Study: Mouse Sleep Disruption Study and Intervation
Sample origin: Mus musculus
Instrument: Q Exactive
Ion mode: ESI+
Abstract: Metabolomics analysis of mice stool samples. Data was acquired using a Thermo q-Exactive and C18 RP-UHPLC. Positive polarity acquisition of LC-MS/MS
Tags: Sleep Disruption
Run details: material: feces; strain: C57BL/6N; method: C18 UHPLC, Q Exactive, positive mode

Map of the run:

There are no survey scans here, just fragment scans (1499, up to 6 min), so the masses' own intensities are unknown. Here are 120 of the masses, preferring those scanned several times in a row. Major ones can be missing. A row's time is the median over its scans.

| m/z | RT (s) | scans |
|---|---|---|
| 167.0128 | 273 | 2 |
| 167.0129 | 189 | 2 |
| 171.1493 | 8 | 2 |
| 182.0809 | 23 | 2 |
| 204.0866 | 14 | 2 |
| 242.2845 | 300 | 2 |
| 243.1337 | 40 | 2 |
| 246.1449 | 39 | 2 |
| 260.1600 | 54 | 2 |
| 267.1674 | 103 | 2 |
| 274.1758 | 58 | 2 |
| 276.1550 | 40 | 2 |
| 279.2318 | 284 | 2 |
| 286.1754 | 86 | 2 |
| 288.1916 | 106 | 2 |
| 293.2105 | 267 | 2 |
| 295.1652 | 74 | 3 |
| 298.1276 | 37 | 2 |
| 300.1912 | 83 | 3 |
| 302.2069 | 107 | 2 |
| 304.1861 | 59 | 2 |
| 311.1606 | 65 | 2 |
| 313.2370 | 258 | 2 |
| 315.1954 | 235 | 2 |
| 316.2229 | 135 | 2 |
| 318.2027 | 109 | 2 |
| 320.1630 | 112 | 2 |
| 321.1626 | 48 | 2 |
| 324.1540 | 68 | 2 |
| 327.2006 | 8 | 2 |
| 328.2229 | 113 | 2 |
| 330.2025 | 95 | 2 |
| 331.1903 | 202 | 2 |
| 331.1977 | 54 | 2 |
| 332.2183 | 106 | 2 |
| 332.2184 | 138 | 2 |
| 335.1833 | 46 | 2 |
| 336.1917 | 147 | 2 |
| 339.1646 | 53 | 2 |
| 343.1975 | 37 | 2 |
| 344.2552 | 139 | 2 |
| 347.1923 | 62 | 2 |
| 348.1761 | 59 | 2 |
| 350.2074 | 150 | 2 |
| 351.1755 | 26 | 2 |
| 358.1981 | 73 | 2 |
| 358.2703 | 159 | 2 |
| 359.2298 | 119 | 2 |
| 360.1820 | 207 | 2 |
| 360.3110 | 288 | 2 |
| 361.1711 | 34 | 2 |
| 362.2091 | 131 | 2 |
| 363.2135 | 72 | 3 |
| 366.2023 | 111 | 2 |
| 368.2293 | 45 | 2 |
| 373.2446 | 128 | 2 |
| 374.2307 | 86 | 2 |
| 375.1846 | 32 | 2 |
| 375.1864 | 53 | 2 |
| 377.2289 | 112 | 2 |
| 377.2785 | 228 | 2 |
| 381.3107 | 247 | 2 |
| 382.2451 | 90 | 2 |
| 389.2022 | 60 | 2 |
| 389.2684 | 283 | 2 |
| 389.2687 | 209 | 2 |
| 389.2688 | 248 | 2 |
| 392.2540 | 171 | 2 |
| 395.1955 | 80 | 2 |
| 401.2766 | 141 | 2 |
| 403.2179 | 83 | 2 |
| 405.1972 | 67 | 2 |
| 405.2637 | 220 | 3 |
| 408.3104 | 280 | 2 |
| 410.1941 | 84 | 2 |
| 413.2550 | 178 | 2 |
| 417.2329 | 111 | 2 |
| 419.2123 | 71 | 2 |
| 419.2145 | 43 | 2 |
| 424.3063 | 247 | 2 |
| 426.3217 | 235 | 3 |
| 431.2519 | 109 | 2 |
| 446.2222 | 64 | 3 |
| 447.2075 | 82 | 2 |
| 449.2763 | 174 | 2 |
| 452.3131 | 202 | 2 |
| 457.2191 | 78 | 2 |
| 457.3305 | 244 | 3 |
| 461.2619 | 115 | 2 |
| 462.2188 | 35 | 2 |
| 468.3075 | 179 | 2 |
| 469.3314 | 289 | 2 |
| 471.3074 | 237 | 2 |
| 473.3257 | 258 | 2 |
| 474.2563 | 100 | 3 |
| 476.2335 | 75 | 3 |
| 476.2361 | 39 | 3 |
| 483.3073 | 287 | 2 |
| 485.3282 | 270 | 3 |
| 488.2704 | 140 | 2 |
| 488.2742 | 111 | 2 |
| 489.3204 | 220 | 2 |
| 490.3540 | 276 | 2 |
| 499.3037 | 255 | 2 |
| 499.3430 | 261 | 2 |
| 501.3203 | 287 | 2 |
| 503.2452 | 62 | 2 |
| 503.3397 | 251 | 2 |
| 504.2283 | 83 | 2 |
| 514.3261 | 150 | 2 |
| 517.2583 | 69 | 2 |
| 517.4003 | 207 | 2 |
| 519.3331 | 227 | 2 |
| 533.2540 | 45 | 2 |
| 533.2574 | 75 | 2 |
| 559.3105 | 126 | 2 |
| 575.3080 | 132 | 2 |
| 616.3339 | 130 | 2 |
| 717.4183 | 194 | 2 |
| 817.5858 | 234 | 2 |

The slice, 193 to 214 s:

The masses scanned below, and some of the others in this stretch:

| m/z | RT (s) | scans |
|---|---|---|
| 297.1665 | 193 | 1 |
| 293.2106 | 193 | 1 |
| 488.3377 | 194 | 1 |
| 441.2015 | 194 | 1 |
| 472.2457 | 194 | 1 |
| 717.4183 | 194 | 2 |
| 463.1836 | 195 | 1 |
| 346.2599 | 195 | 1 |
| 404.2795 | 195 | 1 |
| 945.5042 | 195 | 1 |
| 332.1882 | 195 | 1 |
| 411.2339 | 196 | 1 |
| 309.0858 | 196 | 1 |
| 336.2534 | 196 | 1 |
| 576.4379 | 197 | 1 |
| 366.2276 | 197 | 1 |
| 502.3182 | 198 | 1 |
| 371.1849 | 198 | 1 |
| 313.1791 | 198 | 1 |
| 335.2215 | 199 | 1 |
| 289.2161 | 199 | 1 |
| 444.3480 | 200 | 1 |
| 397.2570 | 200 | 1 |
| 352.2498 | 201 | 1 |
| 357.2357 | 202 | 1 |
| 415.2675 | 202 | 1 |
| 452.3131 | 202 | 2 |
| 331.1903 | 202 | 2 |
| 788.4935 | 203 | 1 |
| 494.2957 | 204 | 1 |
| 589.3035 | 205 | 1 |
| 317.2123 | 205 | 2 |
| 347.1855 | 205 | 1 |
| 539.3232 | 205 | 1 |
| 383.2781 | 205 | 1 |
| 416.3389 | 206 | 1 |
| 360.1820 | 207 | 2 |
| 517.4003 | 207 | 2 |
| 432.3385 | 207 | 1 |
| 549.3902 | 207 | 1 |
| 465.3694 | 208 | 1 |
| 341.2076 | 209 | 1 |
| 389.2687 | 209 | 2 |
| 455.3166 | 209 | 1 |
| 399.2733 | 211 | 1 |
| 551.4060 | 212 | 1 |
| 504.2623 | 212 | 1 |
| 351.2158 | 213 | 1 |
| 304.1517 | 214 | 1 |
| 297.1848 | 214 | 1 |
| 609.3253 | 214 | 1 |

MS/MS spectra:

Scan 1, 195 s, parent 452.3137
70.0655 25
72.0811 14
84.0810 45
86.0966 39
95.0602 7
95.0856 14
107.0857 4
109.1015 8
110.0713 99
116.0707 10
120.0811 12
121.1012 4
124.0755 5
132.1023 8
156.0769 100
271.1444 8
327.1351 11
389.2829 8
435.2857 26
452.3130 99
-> Ion C24H42N3O5+, likely [M+H]+ of C24H41N3O5; structure open.
Possible structures for C24H41N3O5 [M+H]+ (probability):
- O=C(O)CCCCCCCCCCCCCCCCC(=O)NC(Cc1cnc[nH]1)C(=O)O (in silico), p=0.07
- O=C(CCCCCCCC1OC1CCCCCCCCO)NC(Cc1cnc[nH]1)C(=O)O (in silico), p=0.05
- other, p=0.88
Annotated peaks:
- 70.0655 C4H8N+
- 72.0811 C4H10N+
- 84.0810 C5H10N+
- 86.0966 C5H12N+
- 95.0602 C5H7N2+
- 95.0856 C7H11+
- 107.0857 C8H11+
- 109.1015 C8H13+
- 110.0713 C5H8N3+
- 116.0707 C5H10NO2+
- 121.1012 C9H13+
- 124.0755 C7H10NO+
- 132.1023 C6H14NO2+
- 156.0769 C6H10N3O2+
- 435.2857 C24H39N2O5+ (NH3 lost)
- 452.3130 C24H42N3O5+ precursor

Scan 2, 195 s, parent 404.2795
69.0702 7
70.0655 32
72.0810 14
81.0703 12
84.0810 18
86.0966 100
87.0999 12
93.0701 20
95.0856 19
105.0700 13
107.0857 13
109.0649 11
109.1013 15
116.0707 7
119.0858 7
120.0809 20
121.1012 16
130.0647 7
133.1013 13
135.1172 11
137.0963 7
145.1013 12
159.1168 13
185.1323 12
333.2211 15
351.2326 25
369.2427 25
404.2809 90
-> Level 4: C24H38NO4+.
Annotated peaks:
- 69.0702 C5H9+
- 81.0703 C6H9+
- 93.0701 C7H9+
- 95.0856 C7H11+
- 105.0700 C8H9+
- 107.0857 C8H11+
- 109.0649 C7H9O+
- 109.1013 C8H13+
- 119.0858 C9H11+
- 121.1012 C9H13+
- 133.1013 C10H13+
- 135.1172 C10H15+
- 137.0963 C9H13O+
- 145.1013 C11H13+
- 159.1168 C12H15+
- 185.1323 C14H17+
- 333.2211 C24H29O+
- 351.2326 C24H31O2+ (2 H2O + NH3 lost)
- 369.2427 C24H33O3+ (H2O + NH3 lost)
- 404.2809 C24H38NO4+ precursor

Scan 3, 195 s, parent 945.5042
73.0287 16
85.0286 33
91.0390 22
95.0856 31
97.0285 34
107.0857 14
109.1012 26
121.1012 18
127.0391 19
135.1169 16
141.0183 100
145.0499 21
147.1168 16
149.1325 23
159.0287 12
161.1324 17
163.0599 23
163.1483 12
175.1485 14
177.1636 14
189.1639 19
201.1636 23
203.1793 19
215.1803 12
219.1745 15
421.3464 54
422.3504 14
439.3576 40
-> Ion C47H77O19+, likely [M+H]+ of C47H76O19; structure open.
Possible structures for C47H76O19 [M+H]+ (probability):
- Kudzusaponin SA2, CC1(C)CC2C3=CCC4C5(C)CCC(OC6OC(C(=O)O)C(O)C(O)C6OC6OC(CO)C(O)C(O)C6O)C(C)(CO)C5CCC4(C)C3(C)CCC2(C)C(OC2OCC(O)C(O)C2O)C1O, p=0.15
- other, p=0.85
Annotated peaks:
- 73.0287 C3H5O2+
- 85.0286 C4H5O2+
- 91.0390 C3H7O3+
- 95.0856 C7H11+
- 97.0285 C5H5O2+
- 107.0857 C8H11+
- 109.1012 C8H13+
- 121.1012 C9H13+
- 127.0391 C6H7O3+
- 135.1169 C10H15+
- 141.0183 C6H5O4+
- 145.0499 C6H9O4+
- 147.1168 C11H15+
- 149.1325 C11H17+
- 159.0287 C6H7O5+
- 161.1324 C12H17+
- 163.0599 C6H11O5+
- 163.1483 C12H19+
- 175.1485 C13H19+
- 177.1636 C13H21+
- 189.1639 C14H21+
- 201.1636 C15H21+
- 203.1793 C15H23+
- 215.1803 C16H23+
- 219.1745 C15H23O+
- 421.3464 C30H45O+
- 439.3576 C30H47O2+

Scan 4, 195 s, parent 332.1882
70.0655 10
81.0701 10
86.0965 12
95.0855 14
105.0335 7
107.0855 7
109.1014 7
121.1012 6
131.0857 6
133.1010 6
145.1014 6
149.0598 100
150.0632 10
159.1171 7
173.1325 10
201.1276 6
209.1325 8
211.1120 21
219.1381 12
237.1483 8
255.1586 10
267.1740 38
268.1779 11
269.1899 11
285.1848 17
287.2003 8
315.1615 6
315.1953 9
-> Best ion formula, uncertain: C16H30NO4S+. A better scan would help confirm this.
Annotated peaks:
- 81.0701 C6H9+
- 95.0855 C7H11+
- 105.0335 C7H5O+
- 107.0855 C8H11+
- 109.1014 C8H13+
- 121.1012 C9H13+
- 131.0857 C10H11+
- 133.1010 C10H13+
- 145.1014 C11H13+
- 149.0598 C9H9O2+
- 159.1171 C12H15+
- 173.1325 C13H17+
- 201.1276 C14H17O+
- 219.1381 C14H19O2+
- 237.1483 C14H21O3+
- 255.1586 C14H23O4+ (C2H7NS lost)
- 315.1615 C16H27O4S+ (NH3 lost)

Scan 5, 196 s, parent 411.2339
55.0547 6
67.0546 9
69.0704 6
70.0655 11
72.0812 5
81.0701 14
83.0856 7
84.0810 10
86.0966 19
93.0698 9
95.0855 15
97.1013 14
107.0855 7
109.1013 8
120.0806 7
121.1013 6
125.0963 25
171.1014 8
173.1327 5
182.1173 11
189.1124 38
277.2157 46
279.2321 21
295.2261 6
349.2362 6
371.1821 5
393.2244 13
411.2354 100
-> Neutral losses: H2O to 393.2244. By mass alone: 173.1327 C13H17+, 125.0963 C8H13O+, 121.1013 C9H13+, 109.1013 C8H13+, 107.0855 C8H11+, 97.1013 C7H13+, 95.0855 C7H11+, 93.0698 C7H9+, 86.0966 C5H12N+, 84.0810 C5H10N+, 83.0856 C6H11+, 81.0701 C6H9+, 72.0812 C4H10N+, 70.0655 C4H8N+, 69.0704 C5H9+, 67.0546 C5H7+, 55.0547 C4H7+. Commonly read as 86.0966 (leucine or isoleucine immonium), 84.0810 (lysine or pipecolate immonium), 70.0655 (proline immonium), though other structures fit. No formula scored well. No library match.

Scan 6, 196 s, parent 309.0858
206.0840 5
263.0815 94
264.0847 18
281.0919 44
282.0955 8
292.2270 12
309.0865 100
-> [M+H]+ of C17H12N2O4, probably Flazin, O=C(O)c1cc2c([nH]c3ccccc32)c(-c2ccc(CO)o2)n1. Likely class: Harmala alkaloids.
Possible structures for C17H12N2O4 [M+H]+ (probability):
- Flazin, O=C(O)c1cc2c([nH]c3ccccc32)c(-c2ccc(CO)o2)n1, p=0.79
- other, p=0.21
Annotated peaks:
- 263.0815 C16H11N2O2+ (CH2O2 lost)
- 281.0919 C16H13N2O3+ (CO lost)
- 309.0865 C17H13N2O4+ precursor

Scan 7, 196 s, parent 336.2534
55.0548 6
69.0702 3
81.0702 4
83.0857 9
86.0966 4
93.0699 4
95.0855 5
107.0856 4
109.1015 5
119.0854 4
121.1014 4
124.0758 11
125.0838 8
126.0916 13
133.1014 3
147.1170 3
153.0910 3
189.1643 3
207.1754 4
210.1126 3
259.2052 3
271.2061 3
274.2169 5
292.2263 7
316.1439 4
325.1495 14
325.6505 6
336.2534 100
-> Ion C20H34NO3+, likely [M+H]+ of C20H33NO3; structure open.
Annotated peaks:
- 55.0548 C4H7+
- 69.0702 C5H9+
- 81.0702 C6H9+
- 83.0857 C6H11+
- 86.0966 C5H12N+
- 93.0699 C7H9+
- 95.0855 C7H11+
- 107.0856 C8H11+
- 109.1015 C8H13+
- 119.0854 C9H11+
- 121.1014 C9H13+
- 124.0758 C7H10NO+
- 126.0916 C7H12NO+
- 133.1014 C10H13+
- 147.1170 C11H15+
- 153.0910 C9H13O2+
- 189.1643 C14H21+
- 207.1754 C14H23O+
- 210.1126 C11H16NO3+
- 259.2052 C18H27O+ (C2H7NO2 lost)
- 271.2061 C19H27O+
- 274.2169 C18H28NO+ (C2H6O2 lost)
- 292.2263 C18H30NO2+ (C2H4O lost)
- 336.2534 C20H34NO3+ precursor

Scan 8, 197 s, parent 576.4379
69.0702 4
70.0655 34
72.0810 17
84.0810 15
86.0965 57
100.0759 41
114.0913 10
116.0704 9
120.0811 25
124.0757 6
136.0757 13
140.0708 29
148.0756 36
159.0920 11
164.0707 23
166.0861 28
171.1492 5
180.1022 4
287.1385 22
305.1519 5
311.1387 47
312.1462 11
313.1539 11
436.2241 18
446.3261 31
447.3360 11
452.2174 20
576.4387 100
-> Ion C33H58N3O5+, likely [M+H]+ of C33H57N3O5; structure open.
Possible structures for C33H57N3O5 [M+H]+ (probability):
- CC(=O)NCCCCNCCCNC(=O)CCC(C)C1CCC2C3C(O)CC4CC(O)CCC4(C)C3CC(=O)C12C (in silico), p=0.12
- CC(=O)NCCCNCCCCNC(=O)CCC(C)C1CCC2C3C(O)CC4CC(O)CCC4(C)C3CC(=O)C12C (in silico), p=0.03
- other, p=0.85
Annotated peaks:
- 69.0702 C5H9+
- 70.0655 C4H8N+
- 72.0810 C4H10N+
- 84.0810 C5H10N+
- 86.0965 C5H12N+
- 100.0759 C5H10NO+
- 114.0913 C6H12NO+
- 116.0704 C5H10NO2+
- 124.0757 C7H10NO+
- 136.0757 C8H10NO+
- 140.0708 C7H10NO2+
- 148.0756 C9H10NO+
- 159.0920 C10H11N2+
- 164.0707 C9H10NO2+
- 166.0861 C9H12NO2+
- 171.1492 C9H19N2O+
- 180.1022 C10H14NO2+
- 287.1385 C16H19N2O3+
- 311.1387 C18H19N2O3+
- 312.1462 C18H20N2O3+•
- 313.1539 C18H21N2O3+
- 446.3261 C27H44NO4+
- 447.3360 C30H43N2O+
- 576.4387 C33H58N3O5+ precursor

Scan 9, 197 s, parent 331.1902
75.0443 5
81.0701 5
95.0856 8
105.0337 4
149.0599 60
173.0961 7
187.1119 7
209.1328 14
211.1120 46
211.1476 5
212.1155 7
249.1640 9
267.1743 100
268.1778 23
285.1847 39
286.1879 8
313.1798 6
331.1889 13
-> The ion is C20H27O4+. Likely class: Prenol lipids.
Annotated peaks:
- 75.0443 C3H7O2+
- 81.0701 C6H9+
- 95.0856 C7H11+
- 105.0337 C7H5O+
- 149.0599 C9H9O2+
- 173.0961 C12H13O+
- 187.1119 C13H15O+
- 209.1328 C16H17+
- 211.1120 C15H15O+
- 211.1476 C16H19+
- 249.1640 C19H21+
- 267.1743 C19H23O+ (CH2O2 + H2O lost)
- 285.1847 C19H25O2+ (CH2O2 lost)
- 313.1798 C20H25O3+ (H2O lost)
- 331.1889 C20H27O4+ precursor

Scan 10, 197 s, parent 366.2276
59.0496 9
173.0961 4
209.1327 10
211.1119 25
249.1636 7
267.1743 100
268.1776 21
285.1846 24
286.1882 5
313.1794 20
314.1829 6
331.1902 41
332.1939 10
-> Ion C20H32NO5+, likely [M+NH4]+ of C20H28O5; structure open. Likely class: Prenol lipids.
Annotated peaks:
- 59.0496 C3H7O+
- 173.0961 C12H13O+
- 249.1636 C19H21+
- 267.1743 C19H23O+
- 285.1846 C19H25O2+
- 313.1794 C20H25O3+ (2 H2O + NH3 lost)
- 331.1902 C20H27O4+ (H2O + NH3 lost)

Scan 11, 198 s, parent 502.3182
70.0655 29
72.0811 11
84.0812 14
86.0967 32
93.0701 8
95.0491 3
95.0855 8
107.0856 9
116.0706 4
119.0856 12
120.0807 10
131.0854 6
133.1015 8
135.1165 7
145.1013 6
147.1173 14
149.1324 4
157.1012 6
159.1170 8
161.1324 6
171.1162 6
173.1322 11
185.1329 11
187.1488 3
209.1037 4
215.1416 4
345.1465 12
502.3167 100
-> By mass alone: 173.1322 C13H17+, 171.1162 C13H15+, 161.1324 C12H17+, 159.1170 C12H15+, 157.1012 C12H13+, 149.1324 C11H17+, 147.1173 C11H15+, 145.1013 C11H13+, 135.1165 C10H15+, 133.1015 C10H13+, 131.0854 C10H11+, 119.0856 C9H11+, 116.0706 C5H10NO2+, 107.0856 C8H11+, 95.0855 C7H11+, 93.0701 C7H9+, 86.0967 C5H12N+, 84.0812 C5H10N+, 72.0811 C4H10N+, 70.0655 C4H8N+. Commonly read as 86.0967 (leucine or isoleucine immonium), 84.0812 (lysine or pipecolate immonium), 70.0655 (proline immonium), though other structures fit. Formula candidates: C29H44NO6+ 0.25; C26H48NO6S+ 0.23. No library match.

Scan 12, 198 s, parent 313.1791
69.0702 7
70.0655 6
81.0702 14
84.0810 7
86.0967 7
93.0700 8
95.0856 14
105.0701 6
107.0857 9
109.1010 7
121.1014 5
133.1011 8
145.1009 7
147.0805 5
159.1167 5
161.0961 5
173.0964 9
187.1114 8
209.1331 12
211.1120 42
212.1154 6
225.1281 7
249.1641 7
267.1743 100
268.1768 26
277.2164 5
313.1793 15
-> Elutes with scan 10, and the two masses fit one molecule, C20H28O5, as [M+NH4]+ there and [M+H-2H2O]+ here. The ion is then C20H25O3+.
Annotated peaks:
- 69.0702 C5H9+
- 81.0702 C6H9+
- 93.0700 C7H9+
- 95.0856 C7H11+
- 105.0701 C8H9+
- 107.0857 C8H11+
- 109.1010 C8H13+
- 121.1014 C9H13+
- 133.1011 C10H13+
- 145.1009 C11H13+
- 147.0805 C10H11O+
- 159.1167 C12H15+
- 161.0961 C11H13O+
- 173.0964 C12H13O+
- 187.1114 C13H15O+
- 209.1331 C16H17+
- 211.1120 C15H15O+
- 225.1281 C16H17O+ (C4H8O2 lost)
- 249.1641 C19H21+ (CH2O2 + H2O lost)
- 267.1743 C19H23O+ (CH2O2 lost)
- 313.1793 C20H25O3+ precursor

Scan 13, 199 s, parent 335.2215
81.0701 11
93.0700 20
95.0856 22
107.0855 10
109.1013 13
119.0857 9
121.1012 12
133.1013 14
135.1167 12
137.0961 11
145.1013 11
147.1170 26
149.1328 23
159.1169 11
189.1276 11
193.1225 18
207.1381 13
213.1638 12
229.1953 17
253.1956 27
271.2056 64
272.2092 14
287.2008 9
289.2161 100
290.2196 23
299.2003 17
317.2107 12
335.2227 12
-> The ion is C20H31O4+.
Annotated peaks:
- 81.0701 C6H9+
- 93.0700 C7H9+
- 95.0856 C7H11+
- 107.0855 C8H11+
- 109.1013 C8H13+
- 119.0857 C9H11+
- 121.1012 C9H13+
- 133.1013 C10H13+
- 135.1167 C10H15+
- 137.0961 C9H13O+
- 145.1013 C11H13+
- 147.1170 C11H15+
- 149.1328 C11H17+
- 159.1169 C12H15+
- 189.1276 C13H17O+
- 193.1225 C12H17O2+
- 207.1381 C13H19O2+
- 213.1638 C16H21+
- 229.1953 C17H25+
- 253.1956 C19H25+
- 271.2056 C19H27O+ (CH2O2 + H2O lost)
- 287.2008 C19H27O2+ (CH4O2 lost)
- 289.2161 C19H29O2+ (CH2O2 lost)
- 299.2003 C20H27O2+ (2 H2O lost)
- 317.2107 C20H29O3+ (H2O lost)
- 335.2227 C20H31O4+ precursor

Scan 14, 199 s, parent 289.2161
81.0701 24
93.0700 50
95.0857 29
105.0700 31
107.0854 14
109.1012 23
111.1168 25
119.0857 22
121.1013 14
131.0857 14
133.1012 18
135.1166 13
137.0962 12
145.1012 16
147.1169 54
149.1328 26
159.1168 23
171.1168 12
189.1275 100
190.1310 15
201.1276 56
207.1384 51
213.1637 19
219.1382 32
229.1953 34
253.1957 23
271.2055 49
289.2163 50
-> The ion is C19H29O2+.
Annotated peaks:
- 81.0701 C6H9+
- 93.0700 C7H9+
- 95.0857 C7H11+
- 105.0700 C8H9+
- 107.0854 C8H11+
- 109.1012 C8H13+
- 111.1168 C8H15+
- 119.0857 C9H11+
- 121.1013 C9H13+
- 131.0857 C10H11+
- 133.1012 C10H13+
- 135.1166 C10H15+
- 137.0962 C9H13O+
- 145.1012 C11H13+
- 147.1169 C11H15+
- 149.1328 C11H17+
- 159.1168 C12H15+
- 171.1168 C13H15+
- 189.1275 C13H17O+
- 201.1276 C14H17O+ (C5H12O lost)
- 207.1384 C13H19O2+ (C6H10 lost)
- 213.1637 C16H21+ (C3H8O2 lost)
- 219.1382 C14H19O2+ (C5H10 lost)
- 229.1953 C17H25+ (C2H4O2 lost)
- 253.1957 C19H25+ (2 H2O lost)
- 271.2055 C19H27O+ (H2O lost)
- 289.2163 C19H29O2+ precursor

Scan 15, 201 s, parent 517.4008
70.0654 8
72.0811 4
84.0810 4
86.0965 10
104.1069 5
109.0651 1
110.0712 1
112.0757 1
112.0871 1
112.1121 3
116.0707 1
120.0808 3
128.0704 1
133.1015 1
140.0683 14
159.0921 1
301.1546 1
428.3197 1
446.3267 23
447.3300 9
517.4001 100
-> By mass alone: 112.1121 C7H14N+, 109.0651 C7H9O+, 104.1069 C5H14NO+, 86.0965 C5H12N+, 84.0810 C5H10N+, 72.0811 C4H10N+, 70.0654 C4H8N+. Commonly read as 104.1069 (choline), 86.0965 (leucine or isoleucine immonium), 84.0810 (lysine or pipecolate immonium), though other structures fit. No formula scored well. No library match.

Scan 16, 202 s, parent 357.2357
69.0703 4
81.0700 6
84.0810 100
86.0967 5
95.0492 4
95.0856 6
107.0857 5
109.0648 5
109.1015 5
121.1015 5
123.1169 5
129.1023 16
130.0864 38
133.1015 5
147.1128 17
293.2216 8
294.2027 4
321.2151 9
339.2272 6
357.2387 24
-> Ion C18H33N2O5+, likely [M+H]+ of C18H32N2O5; structure open. Likely class: Carboxylic acids and derivatives.
Annotated peaks:
- 69.0703 C5H9+
- 81.0700 C6H9+
- 84.0810 C5H10N+
- 86.0967 C5H12N+
- 95.0492 C6H7O+
- 95.0856 C7H11+
- 107.0857 C8H11+
- 109.0648 C7H9O+
- 109.1015 C8H13+
- 121.1015 C9H13+
- 123.1169 C9H15+
- 129.1023 C6H13N2O+
- 130.0864 C6H12NO2+
- 133.1015 C10H13+
- 147.1128 C6H15N2O2+
- 293.2216 C17H29N2O2+ (CH2O2 + H2O lost)
- 339.2272 C18H31N2O4+ (H2O lost)
- 357.2387 C18H33N2O5+ precursor

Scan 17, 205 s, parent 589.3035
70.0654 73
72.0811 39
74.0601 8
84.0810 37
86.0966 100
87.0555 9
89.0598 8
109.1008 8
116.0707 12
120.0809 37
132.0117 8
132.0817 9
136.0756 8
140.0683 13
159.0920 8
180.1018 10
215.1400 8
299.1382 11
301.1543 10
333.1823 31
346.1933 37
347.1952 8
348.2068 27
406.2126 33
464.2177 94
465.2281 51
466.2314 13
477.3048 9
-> By mass alone: 159.0920 C10H11N2+, 132.0817 C9H10N+, 116.0707 C5H10NO2+, 109.1008 C8H13+, 89.0598 C4H9O2+, 87.0555 C3H7N2O+, 86.0966 C5H12N+, 84.0810 C5H10N+, 74.0601 C3H8NO+, 72.0811 C4H10N+, 70.0654 C4H8N+. Commonly read as 86.0966 (leucine or isoleucine immonium), 84.0810 (lysine or pipecolate immonium), 70.0654 (proline immonium), though other structures fit. No formula scored well. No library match.

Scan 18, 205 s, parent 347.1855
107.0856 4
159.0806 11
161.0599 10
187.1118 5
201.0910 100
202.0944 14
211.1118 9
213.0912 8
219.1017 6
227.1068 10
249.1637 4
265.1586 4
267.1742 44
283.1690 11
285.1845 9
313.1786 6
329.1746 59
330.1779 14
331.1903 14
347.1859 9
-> The ion is C20H27O5+.
Annotated peaks:
- 107.0856 C8H11+
- 159.0806 C11H11O+
- 161.0599 C10H9O2+
- 187.1118 C13H15O+
- 201.0910 C13H13O2+
- 211.1118 C15H15O+
- 213.0912 C14H13O2+
- 219.1017 C13H15O3+
- 227.1068 C15H15O2+
- 249.1637 C19H21+
- 265.1586 C19H21O+
- 267.1742 C19H23O+ (CH4O4 lost)
- 283.1690 C19H23O2+ (CH2O2 + H2O lost)
- 285.1845 C19H25O2+ (CH2O3 lost)
- 329.1746 C20H25O4+ (H2O lost)
- 347.1859 C20H27O5+ precursor

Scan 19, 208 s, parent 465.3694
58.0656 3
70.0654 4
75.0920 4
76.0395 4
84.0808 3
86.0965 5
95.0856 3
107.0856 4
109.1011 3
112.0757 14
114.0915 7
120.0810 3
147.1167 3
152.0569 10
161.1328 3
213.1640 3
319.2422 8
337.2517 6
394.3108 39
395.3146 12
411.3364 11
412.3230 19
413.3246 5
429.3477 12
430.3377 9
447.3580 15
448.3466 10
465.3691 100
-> The ion is C27H49N2O4+. Likely class: Steroids and steroid derivatives.
Annotated peaks:
- 58.0656 C3H8N+
- 70.0654 C4H8N+
- 75.0920 C3H11N2+
- 76.0395 C2H6NO2+
- 84.0808 C5H10N+
- 86.0965 C5H12N+
- 95.0856 C7H11+
- 107.0856 C8H11+
- 109.1011 C8H13+
- 112.0757 C6H10NO+
- 114.0915 C6H12NO+
- 147.1167 C11H15+
- 161.1328 C12H17+
- 213.1640 C16H21+
- 319.2422 C24H31+
- 337.2517 C24H33O+
- 394.3108 C27H40NO+
- 411.3364 C27H43N2O+ (3 H2O lost)
- 412.3230 C27H42NO2+ (2 H2O + NH3 lost)
- 429.3477 C27H45N2O2+ (2 H2O lost)
- 447.3580 C27H47N2O3+ (H2O lost)
- 465.3691 C27H49N2O4+ precursor

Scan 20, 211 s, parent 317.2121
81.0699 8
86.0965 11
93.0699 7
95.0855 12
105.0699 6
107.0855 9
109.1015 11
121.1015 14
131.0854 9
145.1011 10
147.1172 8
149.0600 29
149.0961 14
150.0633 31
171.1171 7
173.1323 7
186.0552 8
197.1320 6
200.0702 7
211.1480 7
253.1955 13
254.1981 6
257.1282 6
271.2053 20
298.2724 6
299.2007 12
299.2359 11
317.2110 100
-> Neutral losses: H2O to 299.2007, CH2O2 + H2O to 253.1955. By mass alone: 173.1323 C13H17+, 171.1171 C13H15+, 147.1172 C11H15+, 145.1011 C11H13+, 131.0854 C10H11+, 121.1015 C9H13+, 109.1015 C8H13+, 107.0855 C8H11+, 105.0699 C8H9+, 95.0855 C7H11+, 93.0699 C7H9+, 86.0965 C5H12N+, 81.0699 C6H9+. Commonly read as 86.0965 (leucine or isoleucine immonium), though other structures fit. No formula scored well. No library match.

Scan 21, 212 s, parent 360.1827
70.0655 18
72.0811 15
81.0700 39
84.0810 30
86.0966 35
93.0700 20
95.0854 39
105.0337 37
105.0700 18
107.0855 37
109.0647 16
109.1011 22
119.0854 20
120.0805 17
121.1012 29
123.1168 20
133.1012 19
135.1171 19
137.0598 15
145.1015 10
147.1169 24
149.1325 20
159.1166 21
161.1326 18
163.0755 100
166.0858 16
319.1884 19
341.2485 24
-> Best ion formula, uncertain: C20H26NO5+. A better scan would help confirm this.
Annotated peaks:
- 81.0700 C6H9+
- 93.0700 C7H9+
- 95.0854 C7H11+
- 105.0337 C7H5O+
- 105.0700 C8H9+
- 107.0855 C8H11+
- 109.0647 C7H9O+
- 109.1011 C8H13+
- 119.0854 C9H11+
- 121.1012 C9H13+
- 123.1168 C9H15+
- 133.1012 C10H13+
- 135.1171 C10H15+
- 137.0598 C8H9O2+
- 145.1015 C11H13+
- 147.1169 C11H15+
- 149.1325 C11H17+
- 159.1166 C12H15+
- 161.1326 C12H17+
- 163.0755 C10H11O2+
- 166.0858 C9H12NO2+

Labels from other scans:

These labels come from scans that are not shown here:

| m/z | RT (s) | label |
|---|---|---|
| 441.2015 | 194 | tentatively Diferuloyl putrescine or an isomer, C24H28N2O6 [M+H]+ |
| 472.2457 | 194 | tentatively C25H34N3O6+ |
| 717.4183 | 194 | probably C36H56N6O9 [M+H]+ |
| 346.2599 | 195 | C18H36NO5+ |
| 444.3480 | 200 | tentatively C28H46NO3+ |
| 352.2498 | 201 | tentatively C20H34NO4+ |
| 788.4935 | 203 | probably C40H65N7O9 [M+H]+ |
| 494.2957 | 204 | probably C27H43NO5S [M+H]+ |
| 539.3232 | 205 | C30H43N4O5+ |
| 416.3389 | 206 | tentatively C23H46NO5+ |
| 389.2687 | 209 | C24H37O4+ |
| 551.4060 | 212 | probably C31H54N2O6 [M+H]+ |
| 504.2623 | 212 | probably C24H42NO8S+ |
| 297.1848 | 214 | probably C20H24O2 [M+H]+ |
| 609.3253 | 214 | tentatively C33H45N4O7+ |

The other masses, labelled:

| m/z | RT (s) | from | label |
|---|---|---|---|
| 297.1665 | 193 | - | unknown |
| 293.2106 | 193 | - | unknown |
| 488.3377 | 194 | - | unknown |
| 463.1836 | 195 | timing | probably [M+Na]+ of the molecule that gives 441.2015 (tentatively Diferuloyl putrescine or an isomer) |
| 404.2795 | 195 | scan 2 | C24H38NO4+ |
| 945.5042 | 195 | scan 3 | probably C47H76O19 [M+H]+ |
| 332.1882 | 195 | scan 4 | tentatively C16H30NO4S+ |
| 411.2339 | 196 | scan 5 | unknown |
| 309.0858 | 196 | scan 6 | likely Flazin, C17H12N2O4 [M+H]+ |
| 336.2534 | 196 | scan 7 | probably C20H33NO3 [M+H]+ |
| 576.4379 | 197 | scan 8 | probably C33H57N3O5 [M+H]+ |
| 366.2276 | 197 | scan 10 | probably C20H28O5 [M+NH4]+ |
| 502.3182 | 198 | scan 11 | unknown |
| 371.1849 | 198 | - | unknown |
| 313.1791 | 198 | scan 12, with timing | probably [M+H-2H2O]+ of the molecule that gives 366.2276 (C20H28O5) |
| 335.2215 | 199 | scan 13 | C20H31O4+ |
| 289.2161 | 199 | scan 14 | C19H29O2+ |
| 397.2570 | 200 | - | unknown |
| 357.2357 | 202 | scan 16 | probably C18H32N2O5 [M+H]+ |
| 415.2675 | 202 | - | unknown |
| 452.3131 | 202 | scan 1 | probably C24H41N3O5 [M+H]+ |
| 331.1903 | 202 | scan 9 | C20H27O4+ |
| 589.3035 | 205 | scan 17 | unknown |
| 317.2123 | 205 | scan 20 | unknown |
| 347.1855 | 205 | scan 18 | C20H27O5+ |
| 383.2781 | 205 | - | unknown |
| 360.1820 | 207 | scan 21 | tentatively C20H26NO5+ |
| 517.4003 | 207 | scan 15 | unknown |
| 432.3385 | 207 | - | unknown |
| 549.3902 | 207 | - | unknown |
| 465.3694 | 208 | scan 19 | C27H49N2O4+ |
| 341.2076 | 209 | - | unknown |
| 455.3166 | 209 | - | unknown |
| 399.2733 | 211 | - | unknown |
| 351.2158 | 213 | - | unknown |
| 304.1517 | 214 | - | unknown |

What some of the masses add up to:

- At 194 s, 2 masses probably come from one molecule, tentatively Diferuloyl putrescine or an isomer (C24H28N2O6): 441.2015 [M+H]+ and 463.1836 [M+Na]+.
- At 197 s, 2 masses probably come from one molecule, C20H28O5: 366.2276 [M+NH4]+ and 313.1791 [M+H-2H2O]+.